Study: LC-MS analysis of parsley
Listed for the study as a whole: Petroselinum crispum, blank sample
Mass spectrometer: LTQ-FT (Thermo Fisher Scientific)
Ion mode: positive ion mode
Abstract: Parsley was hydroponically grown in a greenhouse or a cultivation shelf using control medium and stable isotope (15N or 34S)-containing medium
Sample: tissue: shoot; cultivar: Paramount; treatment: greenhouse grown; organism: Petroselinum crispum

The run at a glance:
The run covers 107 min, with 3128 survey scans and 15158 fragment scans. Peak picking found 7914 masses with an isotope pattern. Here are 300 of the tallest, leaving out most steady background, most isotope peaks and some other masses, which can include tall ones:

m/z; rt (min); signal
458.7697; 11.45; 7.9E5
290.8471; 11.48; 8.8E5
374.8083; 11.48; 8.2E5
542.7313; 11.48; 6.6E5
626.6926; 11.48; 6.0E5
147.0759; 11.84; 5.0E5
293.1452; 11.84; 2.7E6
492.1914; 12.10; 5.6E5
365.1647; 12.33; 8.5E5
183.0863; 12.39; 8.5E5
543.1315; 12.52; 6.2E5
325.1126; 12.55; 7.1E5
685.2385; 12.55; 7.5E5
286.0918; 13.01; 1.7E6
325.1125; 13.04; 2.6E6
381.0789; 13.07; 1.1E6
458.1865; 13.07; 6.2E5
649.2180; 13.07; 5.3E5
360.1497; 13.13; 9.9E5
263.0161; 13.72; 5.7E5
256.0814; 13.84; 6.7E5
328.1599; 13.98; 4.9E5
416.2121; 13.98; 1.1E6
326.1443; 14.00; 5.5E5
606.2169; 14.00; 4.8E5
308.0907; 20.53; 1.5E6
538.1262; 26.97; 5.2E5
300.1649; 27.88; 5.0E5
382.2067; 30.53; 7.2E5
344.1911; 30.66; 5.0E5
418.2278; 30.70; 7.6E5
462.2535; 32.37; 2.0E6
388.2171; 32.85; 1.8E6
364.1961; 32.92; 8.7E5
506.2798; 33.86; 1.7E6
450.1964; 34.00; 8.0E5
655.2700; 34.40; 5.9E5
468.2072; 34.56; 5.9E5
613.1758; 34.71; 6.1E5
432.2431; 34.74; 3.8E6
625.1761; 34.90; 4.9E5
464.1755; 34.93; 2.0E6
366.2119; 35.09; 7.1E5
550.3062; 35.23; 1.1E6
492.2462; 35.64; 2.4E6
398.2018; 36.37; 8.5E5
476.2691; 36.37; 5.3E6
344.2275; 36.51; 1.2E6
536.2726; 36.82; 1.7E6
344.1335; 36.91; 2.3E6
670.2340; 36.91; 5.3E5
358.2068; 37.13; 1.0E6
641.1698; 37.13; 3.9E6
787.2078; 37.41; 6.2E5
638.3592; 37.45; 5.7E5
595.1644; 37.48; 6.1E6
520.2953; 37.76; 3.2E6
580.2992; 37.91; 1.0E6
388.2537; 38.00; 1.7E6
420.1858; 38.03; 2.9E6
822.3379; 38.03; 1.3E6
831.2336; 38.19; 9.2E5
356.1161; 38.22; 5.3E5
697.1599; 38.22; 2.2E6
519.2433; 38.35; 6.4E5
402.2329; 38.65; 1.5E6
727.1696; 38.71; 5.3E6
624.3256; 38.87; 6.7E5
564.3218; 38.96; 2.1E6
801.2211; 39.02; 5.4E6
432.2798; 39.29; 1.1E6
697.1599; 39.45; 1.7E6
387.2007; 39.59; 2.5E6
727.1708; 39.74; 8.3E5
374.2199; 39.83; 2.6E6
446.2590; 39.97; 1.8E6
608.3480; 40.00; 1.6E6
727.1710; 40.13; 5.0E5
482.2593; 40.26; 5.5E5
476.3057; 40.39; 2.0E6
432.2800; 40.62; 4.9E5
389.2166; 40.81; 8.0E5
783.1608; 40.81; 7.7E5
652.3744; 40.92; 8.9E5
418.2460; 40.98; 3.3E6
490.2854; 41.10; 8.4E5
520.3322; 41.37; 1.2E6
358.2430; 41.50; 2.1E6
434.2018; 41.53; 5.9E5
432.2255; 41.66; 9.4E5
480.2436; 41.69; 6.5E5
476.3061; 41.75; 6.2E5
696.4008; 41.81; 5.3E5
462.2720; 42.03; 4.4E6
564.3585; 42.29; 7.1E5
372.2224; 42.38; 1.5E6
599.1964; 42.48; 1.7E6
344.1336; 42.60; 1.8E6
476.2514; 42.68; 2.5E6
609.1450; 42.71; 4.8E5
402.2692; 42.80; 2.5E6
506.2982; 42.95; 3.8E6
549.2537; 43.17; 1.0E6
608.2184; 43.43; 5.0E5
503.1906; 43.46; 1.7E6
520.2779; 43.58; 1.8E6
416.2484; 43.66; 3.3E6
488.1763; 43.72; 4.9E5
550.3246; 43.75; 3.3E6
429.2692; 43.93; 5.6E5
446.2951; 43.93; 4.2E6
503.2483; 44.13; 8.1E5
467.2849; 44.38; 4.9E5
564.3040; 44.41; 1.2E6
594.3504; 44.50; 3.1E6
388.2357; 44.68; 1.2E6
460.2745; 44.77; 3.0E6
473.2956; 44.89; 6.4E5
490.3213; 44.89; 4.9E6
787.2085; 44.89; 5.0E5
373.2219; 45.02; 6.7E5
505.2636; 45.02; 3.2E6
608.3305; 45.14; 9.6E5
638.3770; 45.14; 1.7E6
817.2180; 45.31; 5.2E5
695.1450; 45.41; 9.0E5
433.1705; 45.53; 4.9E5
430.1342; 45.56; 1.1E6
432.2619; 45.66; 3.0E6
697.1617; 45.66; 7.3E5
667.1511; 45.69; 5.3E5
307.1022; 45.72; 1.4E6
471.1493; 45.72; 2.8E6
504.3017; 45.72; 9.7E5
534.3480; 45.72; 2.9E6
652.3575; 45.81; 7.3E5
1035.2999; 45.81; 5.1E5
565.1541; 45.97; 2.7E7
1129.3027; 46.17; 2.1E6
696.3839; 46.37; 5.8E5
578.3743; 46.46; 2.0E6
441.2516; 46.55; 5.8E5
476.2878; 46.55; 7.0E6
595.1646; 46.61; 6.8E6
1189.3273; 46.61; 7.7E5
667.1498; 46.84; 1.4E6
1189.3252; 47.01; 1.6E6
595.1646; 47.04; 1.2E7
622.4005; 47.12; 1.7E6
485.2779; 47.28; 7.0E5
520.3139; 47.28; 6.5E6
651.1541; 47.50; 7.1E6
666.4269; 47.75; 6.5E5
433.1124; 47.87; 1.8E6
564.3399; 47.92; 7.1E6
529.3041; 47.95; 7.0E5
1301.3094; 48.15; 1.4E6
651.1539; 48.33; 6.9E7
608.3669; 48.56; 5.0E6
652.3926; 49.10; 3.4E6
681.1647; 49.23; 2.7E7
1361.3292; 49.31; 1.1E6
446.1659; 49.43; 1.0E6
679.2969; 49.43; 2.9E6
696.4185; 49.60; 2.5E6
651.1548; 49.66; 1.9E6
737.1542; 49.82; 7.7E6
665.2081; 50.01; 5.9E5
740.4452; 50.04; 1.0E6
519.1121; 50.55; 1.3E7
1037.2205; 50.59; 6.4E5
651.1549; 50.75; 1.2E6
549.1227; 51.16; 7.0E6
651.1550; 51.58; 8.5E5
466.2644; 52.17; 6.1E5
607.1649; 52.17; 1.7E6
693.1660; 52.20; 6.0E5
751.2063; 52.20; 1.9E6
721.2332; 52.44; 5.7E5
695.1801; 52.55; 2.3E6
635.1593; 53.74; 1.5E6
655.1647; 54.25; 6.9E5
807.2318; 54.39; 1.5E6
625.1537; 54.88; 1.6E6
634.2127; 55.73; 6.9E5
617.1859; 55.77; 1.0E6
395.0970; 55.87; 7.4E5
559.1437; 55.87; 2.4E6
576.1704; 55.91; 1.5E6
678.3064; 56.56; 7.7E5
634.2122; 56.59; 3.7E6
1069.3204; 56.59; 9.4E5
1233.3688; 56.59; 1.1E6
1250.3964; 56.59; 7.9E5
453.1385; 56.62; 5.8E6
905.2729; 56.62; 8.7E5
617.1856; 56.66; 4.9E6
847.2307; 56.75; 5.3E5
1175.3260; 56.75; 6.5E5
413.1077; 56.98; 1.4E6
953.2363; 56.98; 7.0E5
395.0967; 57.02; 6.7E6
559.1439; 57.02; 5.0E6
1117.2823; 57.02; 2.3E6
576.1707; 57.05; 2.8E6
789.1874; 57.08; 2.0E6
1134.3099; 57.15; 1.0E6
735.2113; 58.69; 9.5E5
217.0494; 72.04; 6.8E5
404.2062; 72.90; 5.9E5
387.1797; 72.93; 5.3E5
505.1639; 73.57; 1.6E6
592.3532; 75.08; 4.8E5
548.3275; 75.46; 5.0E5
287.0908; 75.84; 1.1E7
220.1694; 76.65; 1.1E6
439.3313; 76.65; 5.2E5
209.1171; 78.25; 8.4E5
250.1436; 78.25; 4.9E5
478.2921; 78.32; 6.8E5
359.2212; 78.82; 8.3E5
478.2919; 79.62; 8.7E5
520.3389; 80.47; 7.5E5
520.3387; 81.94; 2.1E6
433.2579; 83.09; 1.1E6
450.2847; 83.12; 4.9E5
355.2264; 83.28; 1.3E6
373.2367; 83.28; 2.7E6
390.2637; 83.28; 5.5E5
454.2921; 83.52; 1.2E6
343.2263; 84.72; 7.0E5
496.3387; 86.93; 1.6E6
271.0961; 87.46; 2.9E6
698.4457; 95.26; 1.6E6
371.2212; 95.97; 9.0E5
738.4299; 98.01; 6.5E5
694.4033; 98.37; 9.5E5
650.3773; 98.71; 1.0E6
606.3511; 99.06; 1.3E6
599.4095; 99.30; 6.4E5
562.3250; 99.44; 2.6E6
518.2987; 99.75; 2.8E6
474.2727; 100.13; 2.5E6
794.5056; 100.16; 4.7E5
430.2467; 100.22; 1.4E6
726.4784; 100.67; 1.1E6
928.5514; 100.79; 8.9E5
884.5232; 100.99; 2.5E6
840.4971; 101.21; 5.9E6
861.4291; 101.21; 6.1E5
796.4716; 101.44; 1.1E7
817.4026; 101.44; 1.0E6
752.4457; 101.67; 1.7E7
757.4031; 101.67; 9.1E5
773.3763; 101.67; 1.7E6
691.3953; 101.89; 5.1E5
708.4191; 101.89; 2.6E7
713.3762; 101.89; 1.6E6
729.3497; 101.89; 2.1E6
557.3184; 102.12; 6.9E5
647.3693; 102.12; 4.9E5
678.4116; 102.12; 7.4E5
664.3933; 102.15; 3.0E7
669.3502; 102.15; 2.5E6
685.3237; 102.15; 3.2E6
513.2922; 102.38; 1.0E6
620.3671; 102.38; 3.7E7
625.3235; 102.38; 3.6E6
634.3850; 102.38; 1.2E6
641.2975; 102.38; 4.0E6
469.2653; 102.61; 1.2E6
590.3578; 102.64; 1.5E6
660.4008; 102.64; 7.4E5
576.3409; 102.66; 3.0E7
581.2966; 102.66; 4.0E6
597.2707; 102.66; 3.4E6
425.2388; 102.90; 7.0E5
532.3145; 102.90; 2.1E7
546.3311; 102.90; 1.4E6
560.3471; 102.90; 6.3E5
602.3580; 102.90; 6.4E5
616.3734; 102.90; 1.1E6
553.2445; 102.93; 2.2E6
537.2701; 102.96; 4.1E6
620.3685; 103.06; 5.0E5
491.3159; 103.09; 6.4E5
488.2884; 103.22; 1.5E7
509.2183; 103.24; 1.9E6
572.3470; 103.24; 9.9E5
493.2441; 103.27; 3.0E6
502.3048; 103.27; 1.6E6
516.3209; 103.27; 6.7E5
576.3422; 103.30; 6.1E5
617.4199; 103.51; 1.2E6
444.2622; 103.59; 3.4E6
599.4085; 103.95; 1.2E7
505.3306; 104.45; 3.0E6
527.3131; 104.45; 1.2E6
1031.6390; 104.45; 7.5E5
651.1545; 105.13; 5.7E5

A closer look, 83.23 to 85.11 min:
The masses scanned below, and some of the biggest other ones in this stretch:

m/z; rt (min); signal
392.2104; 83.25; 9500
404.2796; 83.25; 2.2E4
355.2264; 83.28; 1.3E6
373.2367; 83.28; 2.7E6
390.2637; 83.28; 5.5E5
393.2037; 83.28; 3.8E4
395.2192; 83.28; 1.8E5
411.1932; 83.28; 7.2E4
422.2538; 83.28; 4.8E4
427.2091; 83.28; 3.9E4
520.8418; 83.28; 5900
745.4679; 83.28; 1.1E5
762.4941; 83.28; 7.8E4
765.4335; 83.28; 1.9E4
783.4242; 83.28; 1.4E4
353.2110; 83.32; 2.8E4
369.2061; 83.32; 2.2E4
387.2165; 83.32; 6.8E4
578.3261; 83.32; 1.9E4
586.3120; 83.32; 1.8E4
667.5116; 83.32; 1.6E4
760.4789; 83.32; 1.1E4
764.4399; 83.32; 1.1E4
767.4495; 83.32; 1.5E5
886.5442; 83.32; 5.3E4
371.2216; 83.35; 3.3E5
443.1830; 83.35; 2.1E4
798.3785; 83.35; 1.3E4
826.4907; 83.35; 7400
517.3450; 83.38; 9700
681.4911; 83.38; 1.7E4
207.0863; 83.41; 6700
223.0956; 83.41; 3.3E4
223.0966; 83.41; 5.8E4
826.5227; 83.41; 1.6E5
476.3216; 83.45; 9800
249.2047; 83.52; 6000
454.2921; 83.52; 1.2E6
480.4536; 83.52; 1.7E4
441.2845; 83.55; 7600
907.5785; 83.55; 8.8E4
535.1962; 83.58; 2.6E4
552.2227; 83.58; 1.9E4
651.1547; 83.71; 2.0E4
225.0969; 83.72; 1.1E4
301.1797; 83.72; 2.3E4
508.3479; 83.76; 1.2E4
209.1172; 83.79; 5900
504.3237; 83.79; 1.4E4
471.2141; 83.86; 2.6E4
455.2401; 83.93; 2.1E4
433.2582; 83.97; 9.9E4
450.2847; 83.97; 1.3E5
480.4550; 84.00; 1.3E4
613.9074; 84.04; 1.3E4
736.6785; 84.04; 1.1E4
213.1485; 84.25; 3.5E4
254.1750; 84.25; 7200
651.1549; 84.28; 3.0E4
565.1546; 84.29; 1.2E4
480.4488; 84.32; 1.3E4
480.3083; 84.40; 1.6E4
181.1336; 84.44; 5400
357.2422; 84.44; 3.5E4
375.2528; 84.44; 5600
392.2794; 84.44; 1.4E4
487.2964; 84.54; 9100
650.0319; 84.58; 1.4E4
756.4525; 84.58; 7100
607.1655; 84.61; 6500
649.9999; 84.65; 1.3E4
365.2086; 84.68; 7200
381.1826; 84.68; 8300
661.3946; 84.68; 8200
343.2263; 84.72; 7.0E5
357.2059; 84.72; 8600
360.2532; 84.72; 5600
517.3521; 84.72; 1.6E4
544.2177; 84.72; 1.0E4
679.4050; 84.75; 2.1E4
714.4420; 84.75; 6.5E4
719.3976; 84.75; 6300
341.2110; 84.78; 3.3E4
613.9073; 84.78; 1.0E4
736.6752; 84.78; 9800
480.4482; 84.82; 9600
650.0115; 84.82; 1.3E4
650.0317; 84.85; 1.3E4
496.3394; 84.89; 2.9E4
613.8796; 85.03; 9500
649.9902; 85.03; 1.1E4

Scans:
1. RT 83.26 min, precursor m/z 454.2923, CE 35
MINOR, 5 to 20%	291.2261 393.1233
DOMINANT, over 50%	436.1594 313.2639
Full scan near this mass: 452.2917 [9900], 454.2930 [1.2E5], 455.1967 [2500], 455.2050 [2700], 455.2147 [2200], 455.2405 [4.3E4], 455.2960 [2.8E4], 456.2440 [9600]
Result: Best ion formula, uncertain: C21H45NO7P+. This scan alone may not settle the call. Much of the strong signal is not assigned to this ion.

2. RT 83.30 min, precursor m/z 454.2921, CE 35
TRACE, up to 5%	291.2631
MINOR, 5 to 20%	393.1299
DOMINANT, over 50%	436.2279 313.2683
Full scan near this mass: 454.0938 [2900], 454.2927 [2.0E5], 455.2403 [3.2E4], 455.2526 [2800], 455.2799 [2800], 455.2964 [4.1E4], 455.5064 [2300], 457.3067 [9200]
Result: Best ion formula, uncertain: C21H45NO7P+. This scan alone may not settle the call. Much of the strong signal is not assigned to this ion.

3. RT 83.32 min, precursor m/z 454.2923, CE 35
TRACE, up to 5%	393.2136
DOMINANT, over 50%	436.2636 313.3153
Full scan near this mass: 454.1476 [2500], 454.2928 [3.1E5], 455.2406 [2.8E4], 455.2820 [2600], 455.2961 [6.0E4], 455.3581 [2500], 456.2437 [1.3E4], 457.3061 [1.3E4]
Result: Best ion formula, uncertain: C21H45NO7P+. Much of the strong signal is not assigned to this ion.

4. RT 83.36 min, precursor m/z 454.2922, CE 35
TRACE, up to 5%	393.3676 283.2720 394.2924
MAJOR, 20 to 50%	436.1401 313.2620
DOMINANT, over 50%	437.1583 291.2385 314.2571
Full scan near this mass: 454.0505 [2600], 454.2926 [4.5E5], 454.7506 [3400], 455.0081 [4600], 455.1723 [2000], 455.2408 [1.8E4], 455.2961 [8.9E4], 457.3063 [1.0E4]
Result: Best ion formula, uncertain: C21H45NO7P+. This scan alone may not settle the call.

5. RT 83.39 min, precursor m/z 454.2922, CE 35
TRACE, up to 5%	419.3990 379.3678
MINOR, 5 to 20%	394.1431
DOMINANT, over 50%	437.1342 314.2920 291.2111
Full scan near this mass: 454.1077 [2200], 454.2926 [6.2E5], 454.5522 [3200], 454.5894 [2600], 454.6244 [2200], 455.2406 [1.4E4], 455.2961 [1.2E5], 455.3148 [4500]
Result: Best ion formula, uncertain: C21H45NO7P+. This scan alone may not settle the call.

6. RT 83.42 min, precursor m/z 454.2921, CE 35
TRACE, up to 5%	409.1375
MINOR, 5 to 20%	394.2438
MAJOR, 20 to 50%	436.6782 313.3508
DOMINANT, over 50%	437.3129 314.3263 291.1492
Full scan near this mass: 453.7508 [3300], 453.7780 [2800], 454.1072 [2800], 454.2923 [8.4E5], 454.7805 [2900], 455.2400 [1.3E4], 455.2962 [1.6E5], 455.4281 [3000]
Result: Best ion formula, uncertain: C21H45NO7P+. This scan alone may not settle the call. Much of the strong signal is not assigned to this ion.

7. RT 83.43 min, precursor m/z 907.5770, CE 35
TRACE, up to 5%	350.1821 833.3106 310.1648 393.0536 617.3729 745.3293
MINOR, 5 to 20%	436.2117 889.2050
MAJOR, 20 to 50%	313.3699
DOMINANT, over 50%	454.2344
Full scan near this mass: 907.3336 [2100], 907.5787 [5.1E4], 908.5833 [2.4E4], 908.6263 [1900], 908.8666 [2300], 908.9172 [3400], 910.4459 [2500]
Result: Tentatively the lipid LPE 16:0 (C21H44NO7P, [2M+H]+). Another ion of the same compound would help confirm this. (p = 0.57)

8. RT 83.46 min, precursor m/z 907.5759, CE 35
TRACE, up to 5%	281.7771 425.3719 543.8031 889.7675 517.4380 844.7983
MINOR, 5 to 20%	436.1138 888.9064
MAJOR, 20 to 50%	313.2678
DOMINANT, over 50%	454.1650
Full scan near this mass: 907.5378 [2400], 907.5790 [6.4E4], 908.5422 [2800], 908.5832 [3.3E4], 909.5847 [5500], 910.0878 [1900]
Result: Best ion formula, uncertain: C42H89N2O14P2+. Another ion of the same compound would help confirm this.

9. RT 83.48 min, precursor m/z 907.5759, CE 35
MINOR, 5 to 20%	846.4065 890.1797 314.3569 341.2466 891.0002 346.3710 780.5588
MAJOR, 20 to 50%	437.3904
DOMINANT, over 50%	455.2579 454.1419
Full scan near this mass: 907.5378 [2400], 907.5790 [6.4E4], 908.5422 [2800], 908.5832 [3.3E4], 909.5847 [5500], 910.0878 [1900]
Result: Tentatively the lipid LPE 16:0 (C21H44NO7P, [2M+H]+). Another ion of the same compound would help confirm this. (p = 0.52)

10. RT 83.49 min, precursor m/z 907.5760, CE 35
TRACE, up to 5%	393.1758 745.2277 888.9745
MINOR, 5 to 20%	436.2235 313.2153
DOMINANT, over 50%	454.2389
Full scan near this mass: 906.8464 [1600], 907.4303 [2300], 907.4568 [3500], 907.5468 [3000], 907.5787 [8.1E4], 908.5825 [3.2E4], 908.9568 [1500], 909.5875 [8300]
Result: Tentatively the lipid LPE 16:0 (C21H44NO7P, [2M+H]+). Another ion of the same compound would help confirm this. (p = 0.60)

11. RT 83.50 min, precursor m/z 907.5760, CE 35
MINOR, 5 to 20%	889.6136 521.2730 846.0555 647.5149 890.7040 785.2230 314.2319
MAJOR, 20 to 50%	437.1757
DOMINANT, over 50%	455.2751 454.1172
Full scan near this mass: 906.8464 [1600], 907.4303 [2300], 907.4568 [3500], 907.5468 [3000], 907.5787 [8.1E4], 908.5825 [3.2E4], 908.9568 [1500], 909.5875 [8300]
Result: Tentatively the lipid LPE 16:0 (C21H44NO7P, [2M+H]+). Another ion of the same compound would help confirm this. (p = 0.59)

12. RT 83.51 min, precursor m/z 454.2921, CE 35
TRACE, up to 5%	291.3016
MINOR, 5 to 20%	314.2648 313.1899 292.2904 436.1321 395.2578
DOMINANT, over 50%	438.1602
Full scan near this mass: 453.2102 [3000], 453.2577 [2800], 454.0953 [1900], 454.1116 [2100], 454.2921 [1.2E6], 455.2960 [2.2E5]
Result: Best ion formula, uncertain: C21H45NO7P+. This scan alone may not settle the call. Much of the strong signal is not assigned to this ion.

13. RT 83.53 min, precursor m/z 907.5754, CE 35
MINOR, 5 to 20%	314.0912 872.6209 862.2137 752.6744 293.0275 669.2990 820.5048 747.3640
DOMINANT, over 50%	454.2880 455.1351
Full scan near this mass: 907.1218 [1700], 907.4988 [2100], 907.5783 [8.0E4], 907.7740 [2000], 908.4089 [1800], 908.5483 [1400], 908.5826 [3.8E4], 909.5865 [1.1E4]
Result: Tentatively the lipid LPE 16:0 (C21H44NO7P, [2M+H]+). Another ion of the same compound would help confirm this. (p = 0.54)

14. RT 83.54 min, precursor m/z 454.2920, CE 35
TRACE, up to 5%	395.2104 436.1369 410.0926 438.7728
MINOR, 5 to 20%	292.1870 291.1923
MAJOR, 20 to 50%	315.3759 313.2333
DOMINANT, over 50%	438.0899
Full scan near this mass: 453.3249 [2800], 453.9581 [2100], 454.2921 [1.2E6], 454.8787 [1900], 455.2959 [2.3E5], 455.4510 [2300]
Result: Best ion formula, uncertain: C21H45NO7P+. This scan alone may not settle the call. Much of the strong signal is not assigned to this ion.

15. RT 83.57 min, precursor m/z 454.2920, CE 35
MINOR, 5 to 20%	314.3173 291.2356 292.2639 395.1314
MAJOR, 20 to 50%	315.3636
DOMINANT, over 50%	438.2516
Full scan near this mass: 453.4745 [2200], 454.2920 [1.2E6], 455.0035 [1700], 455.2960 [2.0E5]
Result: Best ion formula, uncertain: C21H45NO7P+. Much of the strong signal is not assigned to this ion.

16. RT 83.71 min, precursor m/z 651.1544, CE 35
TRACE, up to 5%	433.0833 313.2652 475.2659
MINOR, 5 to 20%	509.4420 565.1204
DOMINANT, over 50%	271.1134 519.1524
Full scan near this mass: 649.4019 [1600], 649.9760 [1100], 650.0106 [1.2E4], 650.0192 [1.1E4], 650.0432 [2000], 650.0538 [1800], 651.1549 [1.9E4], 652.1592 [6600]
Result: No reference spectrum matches. Candidate ion formulas, none certain: C21H37N2O17P2+, score 0.10.

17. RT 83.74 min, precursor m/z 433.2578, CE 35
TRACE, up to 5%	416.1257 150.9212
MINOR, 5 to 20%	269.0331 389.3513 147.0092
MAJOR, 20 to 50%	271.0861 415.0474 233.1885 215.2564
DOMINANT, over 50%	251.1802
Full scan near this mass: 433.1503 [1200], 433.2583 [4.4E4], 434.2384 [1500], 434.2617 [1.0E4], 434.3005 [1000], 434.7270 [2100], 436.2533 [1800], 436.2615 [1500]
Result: Best ion formula, uncertain: C25H37O6+.

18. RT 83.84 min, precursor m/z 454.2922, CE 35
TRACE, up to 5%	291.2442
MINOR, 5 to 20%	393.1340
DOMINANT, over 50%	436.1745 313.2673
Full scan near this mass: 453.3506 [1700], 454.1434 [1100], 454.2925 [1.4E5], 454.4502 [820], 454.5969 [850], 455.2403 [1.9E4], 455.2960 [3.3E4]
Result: Best ion formula, uncertain: C21H45NO7P+. Much of the strong signal is not assigned to this ion.

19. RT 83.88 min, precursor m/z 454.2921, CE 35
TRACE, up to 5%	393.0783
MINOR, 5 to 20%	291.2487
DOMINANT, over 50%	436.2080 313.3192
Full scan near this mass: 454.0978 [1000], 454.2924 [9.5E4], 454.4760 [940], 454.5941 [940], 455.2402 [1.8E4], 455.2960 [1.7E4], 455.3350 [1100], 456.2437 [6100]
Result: Best ion formula, uncertain: C21H45NO7P+. This scan alone may not settle the call. Much of the strong signal is not assigned to this ion.

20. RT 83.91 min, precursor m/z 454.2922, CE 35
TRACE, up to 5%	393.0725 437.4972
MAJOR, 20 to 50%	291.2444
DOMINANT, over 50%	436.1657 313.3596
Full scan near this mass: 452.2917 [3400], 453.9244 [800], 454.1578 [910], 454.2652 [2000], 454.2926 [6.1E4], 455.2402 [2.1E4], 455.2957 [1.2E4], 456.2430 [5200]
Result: Best ion formula, uncertain: C21H45NO7P+. Much of the strong signal is not assigned to this ion.

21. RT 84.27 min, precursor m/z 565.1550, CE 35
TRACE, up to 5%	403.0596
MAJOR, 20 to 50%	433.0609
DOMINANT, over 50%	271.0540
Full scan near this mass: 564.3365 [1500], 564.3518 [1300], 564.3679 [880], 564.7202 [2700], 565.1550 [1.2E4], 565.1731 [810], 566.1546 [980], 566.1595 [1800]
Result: Best ion formula, uncertain: C26H29O14+. (p = 0.61)

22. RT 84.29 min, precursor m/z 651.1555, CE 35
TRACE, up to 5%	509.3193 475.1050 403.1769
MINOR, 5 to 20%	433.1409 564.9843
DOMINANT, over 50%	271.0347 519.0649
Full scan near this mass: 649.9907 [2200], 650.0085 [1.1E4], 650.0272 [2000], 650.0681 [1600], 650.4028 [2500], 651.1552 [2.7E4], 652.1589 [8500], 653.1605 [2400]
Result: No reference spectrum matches. Candidate ion formulas, none certain: C33H33O10P2+, score 0.34.

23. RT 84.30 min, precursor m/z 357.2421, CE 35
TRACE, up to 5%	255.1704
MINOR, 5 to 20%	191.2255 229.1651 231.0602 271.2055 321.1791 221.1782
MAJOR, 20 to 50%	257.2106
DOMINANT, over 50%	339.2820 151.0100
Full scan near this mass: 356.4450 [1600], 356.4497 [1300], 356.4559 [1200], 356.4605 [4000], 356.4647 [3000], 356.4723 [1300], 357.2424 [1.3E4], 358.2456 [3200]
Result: Best ion formula, uncertain: C23H33O3+. Much of the strong signal is not assigned to this ion. The spectrum may be mixed.

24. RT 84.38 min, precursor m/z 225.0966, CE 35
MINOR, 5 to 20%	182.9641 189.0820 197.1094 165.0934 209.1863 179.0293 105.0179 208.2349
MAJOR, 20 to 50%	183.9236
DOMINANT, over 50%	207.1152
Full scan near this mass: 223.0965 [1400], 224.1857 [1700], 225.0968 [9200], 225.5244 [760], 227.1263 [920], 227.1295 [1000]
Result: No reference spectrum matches. No formula scored well.

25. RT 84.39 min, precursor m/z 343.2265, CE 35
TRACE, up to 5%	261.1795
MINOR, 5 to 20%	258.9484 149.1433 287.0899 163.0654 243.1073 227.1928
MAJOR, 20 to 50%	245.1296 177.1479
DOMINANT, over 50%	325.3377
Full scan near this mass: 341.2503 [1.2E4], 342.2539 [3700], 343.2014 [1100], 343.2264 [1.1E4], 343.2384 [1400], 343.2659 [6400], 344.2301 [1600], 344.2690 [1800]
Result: Best ion formula, uncertain: C22H31O3+. This scan alone may not settle the call. Much of the strong signal is not assigned to this ion.

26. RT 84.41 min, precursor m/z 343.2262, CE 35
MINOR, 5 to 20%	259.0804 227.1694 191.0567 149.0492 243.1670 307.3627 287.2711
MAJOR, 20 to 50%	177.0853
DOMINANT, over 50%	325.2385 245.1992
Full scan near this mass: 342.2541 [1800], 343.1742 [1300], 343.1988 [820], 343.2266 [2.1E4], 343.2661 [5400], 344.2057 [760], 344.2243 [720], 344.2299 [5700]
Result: Best ion formula, uncertain: C22H31O3+. This scan alone may not settle the call. Much of the strong signal is not assigned to this ion.

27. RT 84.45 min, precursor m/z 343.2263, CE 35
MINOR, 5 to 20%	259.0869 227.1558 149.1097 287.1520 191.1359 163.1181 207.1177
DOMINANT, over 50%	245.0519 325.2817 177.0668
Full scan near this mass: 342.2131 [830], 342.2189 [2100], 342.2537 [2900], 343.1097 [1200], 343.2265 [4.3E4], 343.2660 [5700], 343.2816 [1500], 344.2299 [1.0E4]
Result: Best ion formula, uncertain: C22H31O3+. This scan alone may not settle the call. Much of the strong signal is not assigned to this ion.

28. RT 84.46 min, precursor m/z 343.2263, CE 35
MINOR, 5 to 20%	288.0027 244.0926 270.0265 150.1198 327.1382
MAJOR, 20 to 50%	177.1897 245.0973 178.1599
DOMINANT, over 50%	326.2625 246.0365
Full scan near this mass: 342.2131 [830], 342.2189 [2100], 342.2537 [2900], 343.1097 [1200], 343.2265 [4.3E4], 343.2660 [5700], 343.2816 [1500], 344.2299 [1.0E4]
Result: Best ion formula, uncertain: C22H31O3+. This scan alone may not settle the call. Much of the strong signal is not assigned to this ion.

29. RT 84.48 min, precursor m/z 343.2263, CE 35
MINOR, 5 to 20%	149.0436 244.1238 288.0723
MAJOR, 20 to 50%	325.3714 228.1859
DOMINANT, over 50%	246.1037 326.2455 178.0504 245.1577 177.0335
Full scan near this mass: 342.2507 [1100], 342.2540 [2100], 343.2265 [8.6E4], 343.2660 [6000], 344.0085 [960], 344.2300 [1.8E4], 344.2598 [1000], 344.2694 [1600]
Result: Best ion formula, uncertain: C22H31O3+. This scan alone may not settle the call. Much of the strong signal is not assigned to this ion.

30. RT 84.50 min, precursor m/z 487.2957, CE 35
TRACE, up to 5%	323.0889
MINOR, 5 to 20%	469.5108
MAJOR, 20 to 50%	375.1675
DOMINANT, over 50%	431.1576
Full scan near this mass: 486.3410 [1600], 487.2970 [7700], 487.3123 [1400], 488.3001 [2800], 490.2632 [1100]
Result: Best ion formula, uncertain: C29H44O4P+. This scan alone may not settle the call. Much of the strong signal is not assigned to this ion.

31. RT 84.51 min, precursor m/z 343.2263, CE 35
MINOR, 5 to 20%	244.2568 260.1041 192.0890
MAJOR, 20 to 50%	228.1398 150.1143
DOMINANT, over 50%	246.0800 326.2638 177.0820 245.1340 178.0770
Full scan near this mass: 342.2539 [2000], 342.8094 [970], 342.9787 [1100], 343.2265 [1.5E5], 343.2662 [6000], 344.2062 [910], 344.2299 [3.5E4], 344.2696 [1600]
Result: Best ion formula, uncertain: C22H31O3+. This scan alone may not settle the call. Much of the strong signal is not assigned to this ion.

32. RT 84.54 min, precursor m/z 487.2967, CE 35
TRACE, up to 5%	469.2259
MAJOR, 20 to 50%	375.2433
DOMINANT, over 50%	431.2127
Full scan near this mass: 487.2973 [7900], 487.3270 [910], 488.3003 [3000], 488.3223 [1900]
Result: Best ion formula, uncertain: C29H44O4P+. This scan alone may not settle the call. Much of the strong signal is not assigned to this ion.

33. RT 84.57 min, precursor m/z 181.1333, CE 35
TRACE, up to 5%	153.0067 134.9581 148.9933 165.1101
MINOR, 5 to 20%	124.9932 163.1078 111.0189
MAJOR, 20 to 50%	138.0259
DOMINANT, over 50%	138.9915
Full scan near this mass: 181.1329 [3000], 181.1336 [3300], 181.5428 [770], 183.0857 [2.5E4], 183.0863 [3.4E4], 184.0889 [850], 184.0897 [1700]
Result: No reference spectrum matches. No formula scored well. The spectrum may be mixed.

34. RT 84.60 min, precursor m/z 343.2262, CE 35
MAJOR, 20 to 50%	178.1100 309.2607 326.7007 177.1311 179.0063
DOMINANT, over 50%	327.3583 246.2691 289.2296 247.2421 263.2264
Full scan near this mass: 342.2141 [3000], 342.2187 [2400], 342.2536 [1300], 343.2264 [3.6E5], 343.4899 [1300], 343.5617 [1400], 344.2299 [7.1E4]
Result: Best ion formula, uncertain: C22H31O3+. Much of the strong signal is not assigned to this ion.

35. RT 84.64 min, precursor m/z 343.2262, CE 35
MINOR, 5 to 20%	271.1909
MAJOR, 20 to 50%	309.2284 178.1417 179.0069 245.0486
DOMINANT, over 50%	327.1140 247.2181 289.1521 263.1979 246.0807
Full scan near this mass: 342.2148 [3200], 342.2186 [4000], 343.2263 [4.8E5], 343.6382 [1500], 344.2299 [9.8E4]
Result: Best ion formula, uncertain: C22H31O3+. This scan alone may not settle the call. Much of the strong signal is not assigned to this ion.

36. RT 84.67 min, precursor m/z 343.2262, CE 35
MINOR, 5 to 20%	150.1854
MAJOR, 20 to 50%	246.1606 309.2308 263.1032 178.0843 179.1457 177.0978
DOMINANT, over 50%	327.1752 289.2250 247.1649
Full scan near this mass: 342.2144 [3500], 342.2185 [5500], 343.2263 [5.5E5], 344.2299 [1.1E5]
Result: Best ion formula, uncertain: C22H31O3+. This scan alone may not settle the call. Much of the strong signal is not assigned to this ion.

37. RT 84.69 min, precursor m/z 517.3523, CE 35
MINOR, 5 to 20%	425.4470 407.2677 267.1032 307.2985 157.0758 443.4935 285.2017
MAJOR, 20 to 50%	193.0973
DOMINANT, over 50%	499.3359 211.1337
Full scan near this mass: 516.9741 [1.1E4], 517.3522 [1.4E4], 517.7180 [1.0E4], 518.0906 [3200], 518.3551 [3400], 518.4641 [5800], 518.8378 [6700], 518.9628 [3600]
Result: Best ion formula, uncertain: C31H49O6+. The spectrum may be mixed.

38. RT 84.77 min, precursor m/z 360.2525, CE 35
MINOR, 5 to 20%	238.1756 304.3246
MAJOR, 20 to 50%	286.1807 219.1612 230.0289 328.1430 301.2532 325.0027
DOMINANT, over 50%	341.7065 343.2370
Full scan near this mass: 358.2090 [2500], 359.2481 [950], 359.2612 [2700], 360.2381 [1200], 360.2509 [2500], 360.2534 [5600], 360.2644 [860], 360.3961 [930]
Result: Best ion formula, uncertain: C22H34NO3+. Much of the strong signal is not assigned to this ion.

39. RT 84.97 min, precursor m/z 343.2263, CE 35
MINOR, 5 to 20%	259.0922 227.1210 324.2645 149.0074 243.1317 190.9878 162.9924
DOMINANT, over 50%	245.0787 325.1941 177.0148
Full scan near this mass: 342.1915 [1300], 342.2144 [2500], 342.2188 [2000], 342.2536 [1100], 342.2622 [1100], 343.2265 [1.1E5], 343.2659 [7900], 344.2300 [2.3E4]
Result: Best ion formula, uncertain: C22H31O3+. This scan alone may not settle the call. Much of the strong signal is not assigned to this ion.

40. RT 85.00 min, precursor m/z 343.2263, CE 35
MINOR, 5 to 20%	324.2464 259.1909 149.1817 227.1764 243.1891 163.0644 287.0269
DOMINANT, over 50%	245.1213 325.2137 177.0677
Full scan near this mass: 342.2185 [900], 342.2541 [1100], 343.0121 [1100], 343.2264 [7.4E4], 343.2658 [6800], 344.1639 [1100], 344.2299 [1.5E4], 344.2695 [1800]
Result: Best ion formula, uncertain: C22H31O3+. Much of the strong signal is not assigned to this ion.

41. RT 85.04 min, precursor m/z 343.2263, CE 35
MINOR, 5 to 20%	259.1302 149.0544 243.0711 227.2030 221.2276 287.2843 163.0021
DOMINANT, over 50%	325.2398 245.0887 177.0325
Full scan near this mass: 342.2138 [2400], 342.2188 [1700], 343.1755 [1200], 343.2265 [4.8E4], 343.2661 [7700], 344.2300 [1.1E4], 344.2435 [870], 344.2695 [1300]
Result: Best ion formula, uncertain: C22H31O3+. Much of the strong signal is not assigned to this ion.

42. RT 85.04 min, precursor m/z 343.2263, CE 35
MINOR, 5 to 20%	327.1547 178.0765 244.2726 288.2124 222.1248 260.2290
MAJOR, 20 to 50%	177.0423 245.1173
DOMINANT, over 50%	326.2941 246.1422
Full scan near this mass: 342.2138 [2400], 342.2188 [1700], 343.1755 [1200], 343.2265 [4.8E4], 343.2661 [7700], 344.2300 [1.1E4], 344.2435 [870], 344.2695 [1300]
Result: Best ion formula, uncertain: C22H31O3+. This scan alone may not settle the call. Much of the strong signal is not assigned to this ion.

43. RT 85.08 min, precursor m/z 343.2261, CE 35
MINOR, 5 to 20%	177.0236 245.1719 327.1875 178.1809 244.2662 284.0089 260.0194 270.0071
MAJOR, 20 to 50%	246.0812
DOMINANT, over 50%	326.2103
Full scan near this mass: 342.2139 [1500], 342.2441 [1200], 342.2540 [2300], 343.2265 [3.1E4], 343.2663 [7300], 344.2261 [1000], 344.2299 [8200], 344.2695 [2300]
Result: Best ion formula, uncertain: C22H31O3+. This scan alone may not settle the call. Much of the strong signal is not assigned to this ion.

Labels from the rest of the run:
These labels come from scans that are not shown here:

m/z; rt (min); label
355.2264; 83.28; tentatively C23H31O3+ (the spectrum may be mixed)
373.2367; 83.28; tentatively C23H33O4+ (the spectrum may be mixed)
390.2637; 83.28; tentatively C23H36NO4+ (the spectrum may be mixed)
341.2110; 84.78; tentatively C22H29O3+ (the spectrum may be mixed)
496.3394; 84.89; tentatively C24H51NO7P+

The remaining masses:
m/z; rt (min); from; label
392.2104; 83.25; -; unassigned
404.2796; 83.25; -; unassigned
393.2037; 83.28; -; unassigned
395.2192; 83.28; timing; probably [M+Na]+ of the molecule that gives 373.2367 (tentatively C23H32O4)
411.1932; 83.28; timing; probably [M+K]+ of the molecule that gives 373.2367 (tentatively C23H32O4)
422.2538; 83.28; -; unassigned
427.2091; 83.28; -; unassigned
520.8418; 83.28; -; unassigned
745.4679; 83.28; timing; probably [2M+H]+ of the molecule that gives 373.2367 (tentatively C23H32O4)
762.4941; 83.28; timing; probably [2M+NH4]+ of the molecule that gives 373.2367 (tentatively C23H32O4)
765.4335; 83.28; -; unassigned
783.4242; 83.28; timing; probably [2M+K]+ of the molecule that gives 373.2367 (tentatively C23H32O4)
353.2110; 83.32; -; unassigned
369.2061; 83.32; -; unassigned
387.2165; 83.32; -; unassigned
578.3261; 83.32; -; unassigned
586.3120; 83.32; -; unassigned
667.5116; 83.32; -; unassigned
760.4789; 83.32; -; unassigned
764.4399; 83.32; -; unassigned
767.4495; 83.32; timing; probably [2M+Na]+ of the molecule that gives 373.2367 (tentatively C23H32O4)
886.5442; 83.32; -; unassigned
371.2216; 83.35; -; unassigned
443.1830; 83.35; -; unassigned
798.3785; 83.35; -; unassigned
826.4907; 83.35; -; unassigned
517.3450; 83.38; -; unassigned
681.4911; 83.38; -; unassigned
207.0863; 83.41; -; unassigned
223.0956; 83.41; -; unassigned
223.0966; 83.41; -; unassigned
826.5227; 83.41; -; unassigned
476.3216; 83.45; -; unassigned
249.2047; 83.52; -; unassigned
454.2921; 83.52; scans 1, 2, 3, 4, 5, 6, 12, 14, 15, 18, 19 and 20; tentatively C21H45NO7P+ (the spectrum may be mixed)
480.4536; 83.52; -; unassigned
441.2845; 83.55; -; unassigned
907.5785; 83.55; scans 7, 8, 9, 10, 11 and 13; tentatively LPE 16:0, C21H44NO7P [2M+H]+
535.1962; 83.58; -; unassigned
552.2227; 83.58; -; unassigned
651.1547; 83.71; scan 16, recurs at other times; unassigned (perhaps background, or a peak's tail)
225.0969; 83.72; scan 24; unassigned
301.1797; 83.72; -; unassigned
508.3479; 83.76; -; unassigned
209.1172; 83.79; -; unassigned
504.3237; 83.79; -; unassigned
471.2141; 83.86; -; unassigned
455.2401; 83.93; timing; probably [M+Na]+ of the molecule that gives 433.2582 (tentatively C25H36O6)
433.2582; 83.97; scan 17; tentatively C25H37O6+, which with 455.2401 and 450.2847 fits [M+H]+ of C25H36O6
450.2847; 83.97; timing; probably [M+NH4]+ of the molecule that gives 433.2582 (tentatively C25H36O6)
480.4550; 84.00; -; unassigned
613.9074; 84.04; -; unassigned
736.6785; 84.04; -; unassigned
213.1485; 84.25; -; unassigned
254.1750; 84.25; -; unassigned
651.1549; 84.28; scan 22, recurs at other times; unassigned (perhaps background, or a peak's tail)
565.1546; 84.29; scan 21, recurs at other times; tentatively C26H29O14+ (perhaps background, or a peak's tail)
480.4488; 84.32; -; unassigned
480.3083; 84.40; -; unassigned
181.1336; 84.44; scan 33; unassigned
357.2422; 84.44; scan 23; tentatively C23H33O3+ (the spectrum may be mixed)
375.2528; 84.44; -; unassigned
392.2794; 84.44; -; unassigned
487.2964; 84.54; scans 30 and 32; tentatively C29H44O4P+ (the spectrum may be mixed)
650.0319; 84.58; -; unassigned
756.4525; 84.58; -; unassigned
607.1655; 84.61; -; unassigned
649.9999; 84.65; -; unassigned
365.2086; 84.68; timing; probably [M+Na]+ of the molecule that gives 343.2263 (tentatively C22H30O3)
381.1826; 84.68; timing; probably [M+K]+ of the molecule that gives 343.2263 (tentatively C22H30O3)
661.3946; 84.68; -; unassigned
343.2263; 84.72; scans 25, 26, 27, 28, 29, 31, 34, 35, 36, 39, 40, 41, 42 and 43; tentatively C22H31O3+ (the spectrum may be mixed), which with 365.2086 and 381.1826 fits [M+H]+ of C22H30O3
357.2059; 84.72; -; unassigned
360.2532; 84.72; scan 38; tentatively C22H34NO3+ (the spectrum may be mixed)
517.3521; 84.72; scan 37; tentatively C31H49O6+ (the spectrum may be mixed)
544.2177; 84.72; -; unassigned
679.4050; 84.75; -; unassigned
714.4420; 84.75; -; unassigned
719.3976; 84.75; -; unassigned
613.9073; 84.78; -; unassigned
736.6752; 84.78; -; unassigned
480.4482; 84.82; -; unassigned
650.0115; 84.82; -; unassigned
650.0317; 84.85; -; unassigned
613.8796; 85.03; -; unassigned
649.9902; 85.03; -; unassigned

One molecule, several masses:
- At 83.28 min, 7 masses probably come from one molecule, C23H32O4: 373.2367 [M+H]+, 395.2192 [M+Na]+, 411.1932 [M+K]+, 745.4679 [2M+H]+, 767.4495 [2M+Na]+, 762.4941 [2M+NH4]+ and 783.4242 [2M+K]+.
- At 83.97 min, 3 masses probably come from one molecule, C25H36O6: 433.2582 [M+H]+, 455.2401 [M+Na]+ and 450.2847 [M+NH4]+.
- At 84.72 min, 3 masses probably come from one molecule, C22H30O3: 343.2263 [M+H]+, 365.2086 [M+Na]+ and 381.1826 [M+K]+.